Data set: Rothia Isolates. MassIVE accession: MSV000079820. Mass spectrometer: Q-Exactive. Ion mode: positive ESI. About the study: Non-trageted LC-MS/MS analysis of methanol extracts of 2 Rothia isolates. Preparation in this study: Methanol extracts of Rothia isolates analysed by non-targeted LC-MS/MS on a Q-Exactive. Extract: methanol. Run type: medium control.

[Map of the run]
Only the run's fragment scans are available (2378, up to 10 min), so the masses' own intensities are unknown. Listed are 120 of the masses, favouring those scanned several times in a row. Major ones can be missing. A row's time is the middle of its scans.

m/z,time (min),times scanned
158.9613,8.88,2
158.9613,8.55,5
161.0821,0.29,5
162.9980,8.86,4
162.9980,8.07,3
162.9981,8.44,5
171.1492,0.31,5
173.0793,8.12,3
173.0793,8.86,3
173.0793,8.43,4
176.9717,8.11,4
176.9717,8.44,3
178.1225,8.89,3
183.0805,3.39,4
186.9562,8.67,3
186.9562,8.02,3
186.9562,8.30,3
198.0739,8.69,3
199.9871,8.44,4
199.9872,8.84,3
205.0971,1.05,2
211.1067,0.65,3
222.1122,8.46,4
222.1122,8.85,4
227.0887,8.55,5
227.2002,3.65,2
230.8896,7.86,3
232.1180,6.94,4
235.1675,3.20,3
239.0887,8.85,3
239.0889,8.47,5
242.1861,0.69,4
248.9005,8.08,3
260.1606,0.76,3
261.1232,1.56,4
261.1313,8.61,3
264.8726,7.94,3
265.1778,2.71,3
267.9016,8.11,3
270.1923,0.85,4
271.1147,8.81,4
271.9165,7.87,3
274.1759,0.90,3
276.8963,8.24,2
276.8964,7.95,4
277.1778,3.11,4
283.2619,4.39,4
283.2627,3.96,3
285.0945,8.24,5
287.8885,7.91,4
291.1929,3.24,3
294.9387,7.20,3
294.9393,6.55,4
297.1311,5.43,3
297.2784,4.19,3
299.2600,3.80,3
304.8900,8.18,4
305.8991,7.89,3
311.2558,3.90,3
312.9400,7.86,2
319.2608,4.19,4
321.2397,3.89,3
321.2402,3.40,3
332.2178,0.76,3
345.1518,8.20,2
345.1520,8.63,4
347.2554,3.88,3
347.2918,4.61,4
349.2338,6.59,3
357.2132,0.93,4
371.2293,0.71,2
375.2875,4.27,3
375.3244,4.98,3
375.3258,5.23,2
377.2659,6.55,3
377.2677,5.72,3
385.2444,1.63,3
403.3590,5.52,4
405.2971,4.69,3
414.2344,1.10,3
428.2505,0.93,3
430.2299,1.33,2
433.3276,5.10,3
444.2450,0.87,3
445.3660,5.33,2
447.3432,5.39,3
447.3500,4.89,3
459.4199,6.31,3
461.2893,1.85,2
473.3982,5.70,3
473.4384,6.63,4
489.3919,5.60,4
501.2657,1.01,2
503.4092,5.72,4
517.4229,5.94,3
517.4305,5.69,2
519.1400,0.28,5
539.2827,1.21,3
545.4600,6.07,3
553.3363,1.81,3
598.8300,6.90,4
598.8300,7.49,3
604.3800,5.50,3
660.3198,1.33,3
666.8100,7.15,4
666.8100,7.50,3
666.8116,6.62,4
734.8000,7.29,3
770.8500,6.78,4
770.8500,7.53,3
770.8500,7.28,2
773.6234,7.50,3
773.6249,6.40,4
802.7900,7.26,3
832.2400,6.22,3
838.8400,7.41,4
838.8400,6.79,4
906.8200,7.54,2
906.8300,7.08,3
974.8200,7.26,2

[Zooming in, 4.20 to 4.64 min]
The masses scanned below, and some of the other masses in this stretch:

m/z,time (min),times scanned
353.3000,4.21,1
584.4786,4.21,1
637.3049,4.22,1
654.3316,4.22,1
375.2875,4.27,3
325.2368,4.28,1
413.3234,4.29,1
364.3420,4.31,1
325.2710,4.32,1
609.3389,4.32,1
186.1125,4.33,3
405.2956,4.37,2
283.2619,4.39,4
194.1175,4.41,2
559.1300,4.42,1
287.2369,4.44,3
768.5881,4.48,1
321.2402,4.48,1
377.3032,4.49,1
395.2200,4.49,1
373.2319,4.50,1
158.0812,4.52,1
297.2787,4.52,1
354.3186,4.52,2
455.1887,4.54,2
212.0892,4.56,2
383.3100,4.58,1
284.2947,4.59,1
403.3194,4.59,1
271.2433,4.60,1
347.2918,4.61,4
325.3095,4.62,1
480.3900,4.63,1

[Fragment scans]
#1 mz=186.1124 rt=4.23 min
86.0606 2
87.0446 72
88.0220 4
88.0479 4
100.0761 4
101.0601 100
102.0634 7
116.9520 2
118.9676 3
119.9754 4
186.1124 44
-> Ion formula C9H16NO3+; adduct and structure open.
Fragment ions:
  87.0446 = C4H7O2+ (loss of C5H9NO)
  101.0601 = C5H9O2+ (loss of C4H7NO)
  186.1124 = C9H16NO3+ precursor

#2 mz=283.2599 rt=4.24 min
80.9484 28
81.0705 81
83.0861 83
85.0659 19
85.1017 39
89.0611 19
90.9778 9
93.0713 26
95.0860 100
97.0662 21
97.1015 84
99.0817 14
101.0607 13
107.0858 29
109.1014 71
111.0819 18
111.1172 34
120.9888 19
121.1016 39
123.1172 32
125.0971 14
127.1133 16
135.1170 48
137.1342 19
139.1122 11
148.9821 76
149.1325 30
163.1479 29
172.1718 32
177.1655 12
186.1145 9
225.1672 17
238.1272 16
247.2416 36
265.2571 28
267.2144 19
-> By mass alone: 83.0861 C6H11+, 81.0705 C6H9+. No confident formula. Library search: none.

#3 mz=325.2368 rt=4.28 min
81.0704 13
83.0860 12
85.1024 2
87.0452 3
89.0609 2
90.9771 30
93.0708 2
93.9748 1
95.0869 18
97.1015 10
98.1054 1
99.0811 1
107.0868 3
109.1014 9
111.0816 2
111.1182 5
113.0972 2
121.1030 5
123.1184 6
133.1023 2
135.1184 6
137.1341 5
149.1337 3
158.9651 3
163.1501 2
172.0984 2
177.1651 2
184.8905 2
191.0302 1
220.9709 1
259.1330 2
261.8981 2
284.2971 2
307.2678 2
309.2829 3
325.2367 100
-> Best ion formula, uncertain: C19H33O4+.

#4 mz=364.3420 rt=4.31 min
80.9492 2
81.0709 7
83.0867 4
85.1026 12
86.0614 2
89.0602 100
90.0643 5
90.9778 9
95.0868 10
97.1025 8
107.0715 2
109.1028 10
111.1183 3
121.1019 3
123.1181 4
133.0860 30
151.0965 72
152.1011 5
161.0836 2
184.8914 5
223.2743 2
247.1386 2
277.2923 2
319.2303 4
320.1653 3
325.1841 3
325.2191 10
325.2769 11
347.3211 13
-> Best ion formula, uncertain: C20H46NO4+. The call may need more than this one scan.
Ranked candidates for C20H42O4 [M+NH4]+:
  0.24 2-[2-(2-tetradecoxyethoxy)ethoxy]ethanol, CCCCCCCCCCCCCCOCCOCCOCCO
  0.76 not listed
Fragment ions:
  81.0709 = C6H9+
  151.0965 = C6H15O4+

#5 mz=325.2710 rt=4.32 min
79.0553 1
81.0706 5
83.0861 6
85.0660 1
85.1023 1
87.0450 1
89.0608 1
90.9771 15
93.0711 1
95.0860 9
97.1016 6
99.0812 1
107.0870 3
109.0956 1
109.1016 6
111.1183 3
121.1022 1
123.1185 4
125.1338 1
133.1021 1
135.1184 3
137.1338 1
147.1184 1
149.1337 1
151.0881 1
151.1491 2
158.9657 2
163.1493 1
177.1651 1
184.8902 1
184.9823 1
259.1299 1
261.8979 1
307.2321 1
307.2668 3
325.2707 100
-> By mass alone: 109.1016 C8H13+, 97.1016 C7H13+, 95.0860 C7H11+. No confident formula. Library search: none.

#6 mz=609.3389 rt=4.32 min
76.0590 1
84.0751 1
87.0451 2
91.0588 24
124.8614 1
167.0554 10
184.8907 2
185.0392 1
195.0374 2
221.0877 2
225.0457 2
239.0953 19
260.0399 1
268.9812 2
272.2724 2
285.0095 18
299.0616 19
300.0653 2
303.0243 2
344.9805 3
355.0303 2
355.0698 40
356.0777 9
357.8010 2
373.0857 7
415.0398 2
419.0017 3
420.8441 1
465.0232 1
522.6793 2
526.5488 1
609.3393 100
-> Likely siloxane background ion.

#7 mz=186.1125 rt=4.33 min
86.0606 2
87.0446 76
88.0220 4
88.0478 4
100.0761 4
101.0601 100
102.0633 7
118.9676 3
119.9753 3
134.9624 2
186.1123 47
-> Ion formula C9H16NO3+; adduct and structure open.
Fragment ions:
  87.0446 = C4H7O2+ (loss of C5H9NO)
  100.0761 = C5H10NO+ (loss of C4H6O2)
  101.0601 = C5H9O2+ (loss of C4H7NO)
  186.1123 = C9H16NO3+ precursor

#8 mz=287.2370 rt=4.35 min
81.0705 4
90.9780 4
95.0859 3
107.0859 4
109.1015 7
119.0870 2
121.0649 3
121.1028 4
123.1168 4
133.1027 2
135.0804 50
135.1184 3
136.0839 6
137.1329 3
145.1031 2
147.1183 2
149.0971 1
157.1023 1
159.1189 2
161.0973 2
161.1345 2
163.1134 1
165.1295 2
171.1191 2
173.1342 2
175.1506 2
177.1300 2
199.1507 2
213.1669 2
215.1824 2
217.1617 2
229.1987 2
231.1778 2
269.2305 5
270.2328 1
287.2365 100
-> Ion formula C20H31O+; adduct and structure open.
Fragment ions:
  81.0705 = C6H9+
  95.0859 = C7H11+ (loss of C13H20O)
  107.0859 = C8H11+ (loss of C12H20O)
  109.1015 = C8H13+ (loss of C12H18O)
  121.0649 = C8H9O+ (loss of C12H22)
  123.1168 = C9H15+ (loss of C11H16O)
  135.0804 = C9H11O+ (loss of C11H20)
  137.1329 = C10H17+ (loss of C10H14O)
  287.2365 = C20H31O+ precursor

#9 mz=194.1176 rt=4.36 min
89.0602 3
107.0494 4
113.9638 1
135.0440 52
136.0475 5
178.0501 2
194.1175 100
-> Ion formula C11H16NO2+; adduct and structure open.
Fragment ions:
  107.0494 = C7H7O+ (loss of C4H9NO)
  135.0440 = C8H7O2+ (loss of C3H9N)
  194.1175 = C11H16NO2+ precursor

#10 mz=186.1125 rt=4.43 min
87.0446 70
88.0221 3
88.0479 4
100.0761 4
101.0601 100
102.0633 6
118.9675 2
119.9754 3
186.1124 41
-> Ion formula C9H16NO3+; adduct and structure open.
Fragment ions:
  87.0446 = C4H7O2+ (loss of C5H9NO)
  100.0761 = C5H10NO+ (loss of C4H6O2)
  101.0601 = C5H9O2+ (loss of C4H7NO)
  186.1124 = C9H16NO3+ precursor

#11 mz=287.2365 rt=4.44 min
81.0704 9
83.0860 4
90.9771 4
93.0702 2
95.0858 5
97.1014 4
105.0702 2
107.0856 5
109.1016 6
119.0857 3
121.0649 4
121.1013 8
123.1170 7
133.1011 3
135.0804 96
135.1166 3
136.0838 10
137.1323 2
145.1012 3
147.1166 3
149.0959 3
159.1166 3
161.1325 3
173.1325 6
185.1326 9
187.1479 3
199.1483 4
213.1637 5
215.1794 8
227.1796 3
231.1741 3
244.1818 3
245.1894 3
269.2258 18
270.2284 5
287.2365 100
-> Ion formula C20H31O+; adduct and structure open.
Fragment ions:
  81.0704 = C6H9+
  83.0860 = C6H11+
  95.0858 = C7H11+ (loss of C13H20O)
  107.0856 = C8H11+ (loss of C12H20O)
  109.1016 = C8H13+ (loss of C12H18O)
  121.1013 = C9H13+ (loss of C11H18O)
  123.1170 = C9H15+ (loss of C11H16O)
  135.0804 = C9H11O+ (loss of C11H20)
  173.1325 = C13H17+ (loss of C7H14O)
  185.1326 = C14H17+ (loss of C6H14O)
  213.1637 = C16H21+ (loss of C4H10O)
  215.1794 = C16H23+ (loss of C4H8O)
  269.2258 = C20H29+ (loss of H2O)
  287.2365 = C20H31O+ precursor

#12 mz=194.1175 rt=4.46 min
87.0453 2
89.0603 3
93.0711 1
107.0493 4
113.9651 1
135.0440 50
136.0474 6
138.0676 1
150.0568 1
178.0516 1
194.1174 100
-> Ion formula C11H16NO2+; adduct and structure open.
Fragment ions:
  107.0493 = C7H7O+ (loss of C4H9NO)
  135.0440 = C8H7O2+ (loss of C3H9N)
  194.1174 = C11H16NO2+ precursor

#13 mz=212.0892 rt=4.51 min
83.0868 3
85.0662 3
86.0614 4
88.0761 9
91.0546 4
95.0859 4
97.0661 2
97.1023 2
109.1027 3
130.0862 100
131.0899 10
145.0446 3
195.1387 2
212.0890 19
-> Likely formula C8H15NO4 ([M+Na]+, ion C8H15NNaO4+).
Ranked candidates for C8H15NO4 [M+Na]+:
  0.20 CC(=O)OCCN(CCO)C(C)=O (in silico)
  0.04 2-(2-acetyloxyethylamino)ethyl acetate, CC(=O)OCCNCCOC(C)=O
  0.76 not listed
Fragment ions:
  88.0761 = C4H10NO+ (loss of C4H5NaO3)
  91.0546 = C7H7+
  95.0859 = C7H11+ (loss of CH4NNaO4)
  130.0862 = C6H12NO2+ (loss of C2H3NaO2)
  212.0890 = C8H15NNaO4+ precursor

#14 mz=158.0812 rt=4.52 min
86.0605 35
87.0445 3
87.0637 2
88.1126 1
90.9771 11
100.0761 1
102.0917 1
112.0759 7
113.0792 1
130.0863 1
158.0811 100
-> Ion formula C7H12NO3+; adduct and structure open.
Fragment ions:
  86.0605 = C4H8NO+ (loss of C3H4O2)
  87.0445 = C4H7O2+ (loss of C3H5NO)
  112.0759 = C6H10NO+ (loss of CH2O2)
  158.0811 = C7H12NO3+ precursor

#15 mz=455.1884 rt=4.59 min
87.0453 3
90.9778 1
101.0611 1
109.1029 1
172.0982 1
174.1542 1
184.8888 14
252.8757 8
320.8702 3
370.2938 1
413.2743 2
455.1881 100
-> Best ion formula, uncertain: C20H32NaO10+. Another ion of the same compound would help confirm this.

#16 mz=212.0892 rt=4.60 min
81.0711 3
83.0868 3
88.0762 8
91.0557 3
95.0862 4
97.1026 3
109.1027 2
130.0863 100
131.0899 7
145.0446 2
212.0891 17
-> Likely formula C8H15NO4 ([M+Na]+, ion C8H15NNaO4+).
Ranked candidates for C8H15NO4 [M+Na]+:
  0.15 CC(=O)OCCN(CCO)C(C)=O (in silico)
  0.85 not listed
Fragment ions:
  88.0762 = C4H10NO+ (loss of C4H5NaO3)
  130.0863 = C6H12NO2+ (loss of C2H3NaO2)
  212.0891 = C8H15NNaO4+ precursor

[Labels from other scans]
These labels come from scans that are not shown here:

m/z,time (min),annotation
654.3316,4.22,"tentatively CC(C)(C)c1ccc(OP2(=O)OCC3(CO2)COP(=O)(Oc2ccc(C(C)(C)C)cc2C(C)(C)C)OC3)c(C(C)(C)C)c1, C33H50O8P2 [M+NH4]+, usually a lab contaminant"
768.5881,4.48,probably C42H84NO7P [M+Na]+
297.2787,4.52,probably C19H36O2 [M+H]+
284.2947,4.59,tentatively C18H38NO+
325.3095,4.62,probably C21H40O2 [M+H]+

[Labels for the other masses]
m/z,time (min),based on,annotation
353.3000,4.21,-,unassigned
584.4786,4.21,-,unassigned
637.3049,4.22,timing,"probably [M+H]+ of the molecule that gives 654.3316 (C33H50O8P2), usually a lab contaminant"
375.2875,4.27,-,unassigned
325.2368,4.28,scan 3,tentatively C19H33O4+
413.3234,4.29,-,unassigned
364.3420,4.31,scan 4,tentatively C20H46NO4+
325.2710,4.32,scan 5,unassigned
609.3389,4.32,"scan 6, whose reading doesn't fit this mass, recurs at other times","unassigned (perhaps background, or a peak's tail)"
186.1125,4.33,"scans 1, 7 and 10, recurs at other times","C9H16NO3+ (perhaps background, or a peak's tail)"
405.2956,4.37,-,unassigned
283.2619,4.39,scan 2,unassigned
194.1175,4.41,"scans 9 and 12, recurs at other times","C11H16NO2+ (perhaps background, or a peak's tail)"
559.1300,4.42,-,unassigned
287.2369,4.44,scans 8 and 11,C20H31O+
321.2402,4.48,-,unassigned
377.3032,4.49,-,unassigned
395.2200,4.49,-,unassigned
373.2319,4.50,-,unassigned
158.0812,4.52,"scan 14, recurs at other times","C7H12NO3+ (perhaps background, or a peak's tail)"
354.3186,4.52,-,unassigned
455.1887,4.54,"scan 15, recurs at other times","tentatively C20H32NaO10+ (perhaps background, or a peak's tail)"
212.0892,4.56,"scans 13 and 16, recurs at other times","probably C8H15NO4 [M+Na]+ (perhaps background, or a peak's tail)"
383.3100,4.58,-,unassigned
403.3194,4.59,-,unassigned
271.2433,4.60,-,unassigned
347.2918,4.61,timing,probably [M+Na]+ of the molecule that gives 325.3095 (C21H40O2)
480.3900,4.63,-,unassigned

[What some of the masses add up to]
- At 4.22 min, 2 masses probably come from one molecule, tentatively CC(C)(C)c1ccc(OP2(=O)OCC3(CO2)COP(=O)(Oc2ccc(C(C)(C)C)cc2C(C)(C)C)OC3)c(C(C)(C)C)c1 (C33H50O8P2), usually a lab contaminant: 654.3316 [M+NH4]+ and 637.3049 [M+H]+.
- At 4.62 min, 2 masses probably come from one molecule, C21H40O2: 325.3095 [M+H]+ and 347.2918 [M+Na]+.